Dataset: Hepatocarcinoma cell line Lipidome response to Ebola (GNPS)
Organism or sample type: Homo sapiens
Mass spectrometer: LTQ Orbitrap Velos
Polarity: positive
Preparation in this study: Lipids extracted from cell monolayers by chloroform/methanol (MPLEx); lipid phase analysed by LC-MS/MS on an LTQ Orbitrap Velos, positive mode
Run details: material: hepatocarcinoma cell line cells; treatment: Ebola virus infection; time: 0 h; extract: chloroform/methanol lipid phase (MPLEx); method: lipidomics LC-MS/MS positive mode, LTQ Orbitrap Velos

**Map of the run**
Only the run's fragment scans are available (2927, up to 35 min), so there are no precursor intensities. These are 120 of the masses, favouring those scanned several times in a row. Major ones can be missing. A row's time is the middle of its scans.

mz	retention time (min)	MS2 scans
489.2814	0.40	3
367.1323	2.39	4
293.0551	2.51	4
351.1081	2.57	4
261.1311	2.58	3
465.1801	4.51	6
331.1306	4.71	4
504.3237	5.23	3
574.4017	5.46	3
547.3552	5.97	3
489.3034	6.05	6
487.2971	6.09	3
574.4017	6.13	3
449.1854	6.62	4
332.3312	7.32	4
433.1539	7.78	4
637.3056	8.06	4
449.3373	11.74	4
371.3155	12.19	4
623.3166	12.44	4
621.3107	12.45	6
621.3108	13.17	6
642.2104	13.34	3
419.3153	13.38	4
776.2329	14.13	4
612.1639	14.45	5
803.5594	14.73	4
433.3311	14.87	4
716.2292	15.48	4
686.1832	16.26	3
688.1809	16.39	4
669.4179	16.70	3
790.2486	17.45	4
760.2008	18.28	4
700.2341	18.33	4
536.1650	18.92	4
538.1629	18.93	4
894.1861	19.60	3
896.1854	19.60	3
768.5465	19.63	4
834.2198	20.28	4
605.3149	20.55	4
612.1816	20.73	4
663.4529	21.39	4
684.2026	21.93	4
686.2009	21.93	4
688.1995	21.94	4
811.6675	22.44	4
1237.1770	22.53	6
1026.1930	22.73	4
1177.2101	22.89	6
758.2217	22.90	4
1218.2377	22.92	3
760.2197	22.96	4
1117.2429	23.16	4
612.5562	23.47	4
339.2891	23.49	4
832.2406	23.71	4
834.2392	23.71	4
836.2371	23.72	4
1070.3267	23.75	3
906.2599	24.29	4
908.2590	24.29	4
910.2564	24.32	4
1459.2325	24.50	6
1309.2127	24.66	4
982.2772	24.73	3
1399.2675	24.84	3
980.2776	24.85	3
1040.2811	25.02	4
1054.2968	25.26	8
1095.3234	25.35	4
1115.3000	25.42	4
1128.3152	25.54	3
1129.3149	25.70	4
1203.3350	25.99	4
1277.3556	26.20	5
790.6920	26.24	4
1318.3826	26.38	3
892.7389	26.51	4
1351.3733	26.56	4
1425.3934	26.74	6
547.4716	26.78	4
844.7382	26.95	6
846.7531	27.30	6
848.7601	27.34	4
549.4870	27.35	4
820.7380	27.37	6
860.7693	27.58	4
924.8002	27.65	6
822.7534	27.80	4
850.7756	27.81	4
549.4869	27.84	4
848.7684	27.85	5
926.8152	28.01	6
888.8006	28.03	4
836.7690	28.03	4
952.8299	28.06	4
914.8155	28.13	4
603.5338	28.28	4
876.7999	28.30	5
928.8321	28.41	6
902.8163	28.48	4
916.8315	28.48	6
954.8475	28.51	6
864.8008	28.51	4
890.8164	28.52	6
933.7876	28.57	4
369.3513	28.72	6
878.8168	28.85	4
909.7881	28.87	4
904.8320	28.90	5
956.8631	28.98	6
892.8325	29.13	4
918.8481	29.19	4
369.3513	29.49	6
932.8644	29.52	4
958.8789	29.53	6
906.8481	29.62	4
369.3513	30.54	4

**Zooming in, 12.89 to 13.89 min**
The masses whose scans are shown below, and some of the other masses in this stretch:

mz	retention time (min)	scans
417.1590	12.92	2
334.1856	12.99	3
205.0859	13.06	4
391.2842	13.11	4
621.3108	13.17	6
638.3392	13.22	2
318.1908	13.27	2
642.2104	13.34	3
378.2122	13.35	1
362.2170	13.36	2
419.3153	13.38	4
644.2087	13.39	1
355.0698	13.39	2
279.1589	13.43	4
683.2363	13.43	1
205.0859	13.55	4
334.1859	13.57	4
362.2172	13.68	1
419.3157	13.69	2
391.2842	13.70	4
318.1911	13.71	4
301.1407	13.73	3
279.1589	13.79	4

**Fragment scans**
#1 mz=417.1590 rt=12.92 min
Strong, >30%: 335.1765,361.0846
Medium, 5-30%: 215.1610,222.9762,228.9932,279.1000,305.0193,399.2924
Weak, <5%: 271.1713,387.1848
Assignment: Ion formula probably C19H31O6P2+. This scan alone may not settle the call. Much of the strong signal is not assigned to this ion.

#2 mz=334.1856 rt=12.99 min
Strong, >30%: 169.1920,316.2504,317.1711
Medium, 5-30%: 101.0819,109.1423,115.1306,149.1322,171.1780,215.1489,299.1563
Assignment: The ion is C15H28NO7+. This scan alone may not settle the call. Much of the strong signal is not assigned to this ion.

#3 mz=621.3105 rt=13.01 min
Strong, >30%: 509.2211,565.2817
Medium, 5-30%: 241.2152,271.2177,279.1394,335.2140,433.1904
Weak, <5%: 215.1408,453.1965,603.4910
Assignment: The ion is C33H51O7P2+. This scan alone may not settle the call.

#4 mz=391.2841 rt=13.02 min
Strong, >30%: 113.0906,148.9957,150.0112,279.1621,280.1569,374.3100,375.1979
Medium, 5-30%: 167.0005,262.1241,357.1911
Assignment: Ion formula probably C24H39O4+. Much of the strong signal is not assigned to this ion.

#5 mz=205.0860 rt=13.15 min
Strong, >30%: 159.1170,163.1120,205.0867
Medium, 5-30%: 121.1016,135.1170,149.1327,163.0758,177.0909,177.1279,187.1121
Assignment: Ion formula probably C12H13O3+. This scan alone may not settle the call.

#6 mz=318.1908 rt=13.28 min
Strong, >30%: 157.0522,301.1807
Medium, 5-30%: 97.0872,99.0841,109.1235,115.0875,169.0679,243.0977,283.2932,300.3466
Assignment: The ion is C15H28NO6+. This scan alone may not settle the call. Much of the strong signal is not assigned to this ion.

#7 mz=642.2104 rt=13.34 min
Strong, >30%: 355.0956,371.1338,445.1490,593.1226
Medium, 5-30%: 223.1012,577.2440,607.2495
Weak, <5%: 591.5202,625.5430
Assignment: Likely siloxane background ion. This scan alone may not settle the call. Confidence 0.93.

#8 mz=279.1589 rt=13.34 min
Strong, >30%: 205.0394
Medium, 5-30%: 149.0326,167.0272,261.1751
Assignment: The ion is C16H23O4+. This scan alone may not settle the call. Much of the strong signal is not assigned to this ion.

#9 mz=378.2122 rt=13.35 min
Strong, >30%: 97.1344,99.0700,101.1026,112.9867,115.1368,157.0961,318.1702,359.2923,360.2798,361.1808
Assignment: No annotation.

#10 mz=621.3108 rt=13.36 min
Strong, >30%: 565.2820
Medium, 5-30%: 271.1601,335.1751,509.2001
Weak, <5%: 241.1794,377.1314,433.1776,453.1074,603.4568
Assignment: The ion is C33H51O7P2+. This scan alone may not settle the call.

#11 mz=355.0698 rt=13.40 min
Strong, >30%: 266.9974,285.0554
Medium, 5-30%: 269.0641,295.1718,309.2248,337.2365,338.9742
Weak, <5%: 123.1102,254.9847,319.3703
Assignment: Likely siloxane background ion. This scan alone may not settle the call. Confidence 0.93.

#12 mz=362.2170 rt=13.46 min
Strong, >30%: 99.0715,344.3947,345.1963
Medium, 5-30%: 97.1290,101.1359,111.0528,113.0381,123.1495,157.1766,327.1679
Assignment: The ion is C17H32NO7+. This scan alone may not settle the call. Much of the strong signal is not assigned to this ion.

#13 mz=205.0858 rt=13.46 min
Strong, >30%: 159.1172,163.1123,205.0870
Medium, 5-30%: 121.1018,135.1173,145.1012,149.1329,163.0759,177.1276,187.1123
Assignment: Ion formula probably C12H13O3+. This scan alone may not settle the call.

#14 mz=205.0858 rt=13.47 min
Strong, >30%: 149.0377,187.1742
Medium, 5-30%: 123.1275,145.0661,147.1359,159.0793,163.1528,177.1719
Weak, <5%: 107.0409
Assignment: Ion formula probably C12H13O3+. This scan alone may not settle the call. Much of the strong signal is not assigned to this ion.

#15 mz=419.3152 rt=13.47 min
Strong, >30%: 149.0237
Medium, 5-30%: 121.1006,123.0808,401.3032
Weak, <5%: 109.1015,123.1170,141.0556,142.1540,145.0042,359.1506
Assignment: Tentatively 1-O-decyl 2-O-(6-methylheptyl) benzene-1,2-dicarboxylate, CCCCCCCCCCOC(=O)c1ccccc1C(=O)OCCCCCC(C)C or a related isomer (C26H42O4, [M+H]+). Confidence 0.51.
Peak formulas, by exact mass: 109.1015 C8H13+; 121.1006 C9H13+; 123.0808 C8H11O+; 123.1170 C9H15+; 149.0237 C8H5O3+

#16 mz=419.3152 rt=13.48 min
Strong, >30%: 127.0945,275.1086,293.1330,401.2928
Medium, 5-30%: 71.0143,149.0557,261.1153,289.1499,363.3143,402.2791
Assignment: The ion is C26H43O4+. This scan alone may not settle the call. Much of the strong signal is not assigned to this ion.

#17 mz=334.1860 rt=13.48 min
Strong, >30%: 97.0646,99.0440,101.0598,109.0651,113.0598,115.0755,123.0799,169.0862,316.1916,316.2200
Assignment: Ion formula probably C15H28NO7+. The call may need more than this one scan. Confidence 0.65.
Peak formulas, by exact mass: 97.0646 C6H9O+; 99.0440 C5H7O2+; 101.0598 C5H9O2+; 109.0651 C7H9O+; 113.0598 C6H9O2+; 115.0755 C6H11O2+; 123.0799 C8H11O+; 169.0862 C9H13O3+

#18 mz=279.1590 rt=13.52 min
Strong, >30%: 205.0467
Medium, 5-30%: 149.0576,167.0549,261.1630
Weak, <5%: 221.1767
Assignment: The ion is C16H23O4+. This scan alone may not settle the call. Much of the strong signal is not assigned to this ion.

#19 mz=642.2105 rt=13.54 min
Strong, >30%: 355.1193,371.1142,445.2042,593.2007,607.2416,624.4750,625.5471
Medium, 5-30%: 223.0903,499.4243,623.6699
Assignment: Likely siloxane background ion. This scan alone may not settle the call. Confidence 0.93.

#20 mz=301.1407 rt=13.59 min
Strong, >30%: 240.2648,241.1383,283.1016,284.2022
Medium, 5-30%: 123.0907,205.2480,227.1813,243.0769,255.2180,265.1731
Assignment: Ion formula probably C16H22NaO4+. This scan alone may not settle the call. Much of the strong signal is not assigned to this ion.

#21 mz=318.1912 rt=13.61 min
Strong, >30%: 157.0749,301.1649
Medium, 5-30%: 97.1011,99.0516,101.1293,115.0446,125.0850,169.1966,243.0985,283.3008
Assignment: C15H28NO6+; most likely C15H24O6 as [M+NH4]+. No structure assigned. This scan alone may not settle the call. Confidence 0.87.
Peak formulas, by exact mass: 97.1011 C7H13+; 301.1649 C15H25O6+ (NH3 lost)

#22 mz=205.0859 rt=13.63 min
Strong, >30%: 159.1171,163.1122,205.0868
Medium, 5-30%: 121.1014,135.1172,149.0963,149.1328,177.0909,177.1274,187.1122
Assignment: Ion formula probably C12H13O3+. This scan alone may not settle the call.

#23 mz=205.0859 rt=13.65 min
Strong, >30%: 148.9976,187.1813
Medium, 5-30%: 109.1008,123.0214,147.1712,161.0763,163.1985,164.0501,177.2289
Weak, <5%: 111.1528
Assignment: Ion formula probably C12H13O3+. This scan alone may not settle the call. Much of the strong signal is not assigned to this ion.

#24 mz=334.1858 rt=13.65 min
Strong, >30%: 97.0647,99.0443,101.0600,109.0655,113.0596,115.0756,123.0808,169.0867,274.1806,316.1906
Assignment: Ion formula probably C15H28NO7+. The call may need more than this one scan. Confidence 0.82.
Peak formulas, by exact mass: 97.0647 C6H9O+; 99.0443 C5H7O2+; 101.0600 C5H9O2+; 109.0655 C7H9O+; 113.0596 C6H9O2+; 115.0756 C6H11O2+; 123.0808 C8H11O+; 169.0867 C9H13O3+

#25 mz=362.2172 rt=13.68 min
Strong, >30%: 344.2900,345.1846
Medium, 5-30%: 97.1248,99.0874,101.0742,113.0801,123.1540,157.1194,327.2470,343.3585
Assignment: The ion is C17H32NO7+. This scan alone may not settle the call. Much of the strong signal is not assigned to this ion.

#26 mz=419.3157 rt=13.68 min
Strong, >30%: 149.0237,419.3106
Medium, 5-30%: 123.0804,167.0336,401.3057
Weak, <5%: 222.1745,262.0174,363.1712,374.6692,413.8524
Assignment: Ranked ion formulas (unconfirmed): C26H43O4+, score 0.94. The first would be C26H42O4 as [M+H]+. If C26H43O4+: fragment formulas: 401.3057 C26H41O3+, 167.0336 C8H7O4+, 149.0237 C8H5O3+, 123.0804 C8H11O+.

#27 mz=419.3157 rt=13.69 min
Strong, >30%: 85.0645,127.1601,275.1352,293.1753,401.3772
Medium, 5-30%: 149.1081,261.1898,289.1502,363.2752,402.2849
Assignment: The ion is C26H43O4+. This scan alone may not settle the call. Much of the strong signal is not assigned to this ion.

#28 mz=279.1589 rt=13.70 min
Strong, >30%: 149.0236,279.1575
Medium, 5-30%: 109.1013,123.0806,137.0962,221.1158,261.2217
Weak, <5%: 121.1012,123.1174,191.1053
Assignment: C16H23O4+; most likely C16H22O4 as [M+H]+. No structure assigned. Confidence 0.95. Likely class: Benzene and substituted derivatives.
Peak formulas, by exact mass: 109.1013 C8H13+; 121.1012 C9H13+; 123.0806 C8H11O+; 137.0962 C9H13O+; 149.0236 C8H5O3+; 279.1575 C16H23O4+ precursor

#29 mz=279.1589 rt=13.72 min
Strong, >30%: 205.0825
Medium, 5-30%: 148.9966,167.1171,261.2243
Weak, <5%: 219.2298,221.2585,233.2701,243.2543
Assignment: The ion is C16H23O4+. This scan alone may not settle the call. Much of the strong signal is not assigned to this ion.

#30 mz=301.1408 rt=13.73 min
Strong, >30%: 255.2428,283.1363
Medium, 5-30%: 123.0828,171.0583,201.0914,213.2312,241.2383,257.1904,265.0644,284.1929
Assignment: Ion formula probably C16H22NaO4+. This scan alone may not settle the call. Much of the strong signal is not assigned to this ion.

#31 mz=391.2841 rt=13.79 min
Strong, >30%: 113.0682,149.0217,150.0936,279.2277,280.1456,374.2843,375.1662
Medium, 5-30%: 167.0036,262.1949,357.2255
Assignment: Ion formula probably C24H39O4+. Much of the strong signal is not assigned to this ion.

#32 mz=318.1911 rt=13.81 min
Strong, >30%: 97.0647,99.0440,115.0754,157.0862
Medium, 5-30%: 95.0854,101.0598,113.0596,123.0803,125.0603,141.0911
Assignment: C15H28NO6+; most likely C15H24O6 as [M+NH4]+. No structure assigned. Confidence 0.87.
Peak formulas, by exact mass: 95.0854 C7H11+; 97.0647 C6H9O+; 99.0440 C5H7O2+; 101.0598 C5H9O2+; 113.0596 C6H9O2+; 115.0754 C6H11O2+; 123.0803 C8H11O+; 125.0603 C7H9O2+; 141.0911 C8H13O2+; 157.0862 C8H13O3+
Possible structures for C15H24O6 [M+NH4]+ (probability): CC=COC1C(C2COC(C)(C)O2)OC2OC(C)(C)OC21 (0.11); none of these (0.89)

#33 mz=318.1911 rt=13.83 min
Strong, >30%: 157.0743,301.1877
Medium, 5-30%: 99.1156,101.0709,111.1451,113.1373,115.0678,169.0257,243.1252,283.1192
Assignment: The ion is C15H28NO6+. This scan alone may not settle the call. Confidence 0.96.

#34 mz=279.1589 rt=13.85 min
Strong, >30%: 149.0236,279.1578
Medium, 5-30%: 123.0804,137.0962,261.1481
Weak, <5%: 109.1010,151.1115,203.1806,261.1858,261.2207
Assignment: C16H23O4+; most likely C16H22O4 as [M+H]+. No structure assigned. Confidence 0.94. Likely class: Benzene and substituted derivatives.
Peak formulas, by exact mass: 109.1010 C8H13+; 123.0804 C8H11O+; 137.0962 C9H13O+; 149.0236 C8H5O3+; 151.1115 C10H15O+; 261.1481 C16H21O3+ (H2O lost); 279.1578 C16H23O4+ precursor

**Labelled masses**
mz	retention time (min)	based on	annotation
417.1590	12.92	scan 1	tentatively C19H31O6P2+ (the spectrum may be mixed)
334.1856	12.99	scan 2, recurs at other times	probably C15H28NO7+ (the spectrum may be mixed) (perhaps background, or a peak's tail)
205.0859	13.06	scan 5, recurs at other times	tentatively C12H13O3+ (perhaps background, or a peak's tail)
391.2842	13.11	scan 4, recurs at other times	tentatively C24H39O4+ (the spectrum may be mixed) (perhaps background, or a peak's tail)
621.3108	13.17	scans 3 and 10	probably C33H51O7P2+
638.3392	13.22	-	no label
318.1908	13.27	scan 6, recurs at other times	probably C15H28NO6+ (the spectrum may be mixed) (perhaps background, or a peak's tail)
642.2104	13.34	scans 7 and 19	probably a siloxane background ion
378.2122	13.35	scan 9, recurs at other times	no label (perhaps background, or a peak's tail)
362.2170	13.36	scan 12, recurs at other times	probably C17H32NO7+ (the spectrum may be mixed) (perhaps background, or a peak's tail)
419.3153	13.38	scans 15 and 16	tentatively 1-O-decyl 2-O-(6-methylheptyl) benzene-1,2-dicarboxylate or an isomer, C26H42O4 [M+H]+, usually a lab contaminant
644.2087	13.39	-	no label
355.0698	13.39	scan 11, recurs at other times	probably a siloxane background ion (perhaps background, or a peak's tail)
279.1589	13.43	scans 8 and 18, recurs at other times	probably C16H23O4+ (the spectrum may be mixed) (perhaps background, or a peak's tail)
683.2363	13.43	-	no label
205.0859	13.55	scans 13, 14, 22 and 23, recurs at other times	tentatively C12H13O3+ (perhaps background, or a peak's tail)
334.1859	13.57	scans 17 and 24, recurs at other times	tentatively C15H28NO7+ (perhaps background, or a peak's tail)
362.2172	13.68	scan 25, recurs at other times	probably C17H32NO7+ (the spectrum may be mixed) (perhaps background, or a peak's tail)
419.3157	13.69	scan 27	probably C26H43O4+ (the spectrum may be mixed)
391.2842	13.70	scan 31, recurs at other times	tentatively C24H39O4+ (the spectrum may be mixed) (perhaps background, or a peak's tail)
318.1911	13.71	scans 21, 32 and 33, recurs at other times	probably C15H24O6 [M+NH4]+ (perhaps background, or a peak's tail)
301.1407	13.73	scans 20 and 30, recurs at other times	tentatively C16H22NaO4+ (the spectrum may be mixed) (perhaps background, or a peak's tail)
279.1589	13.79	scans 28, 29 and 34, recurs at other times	probably C16H22O4 [M+H]+ (perhaps background, or a peak's tail)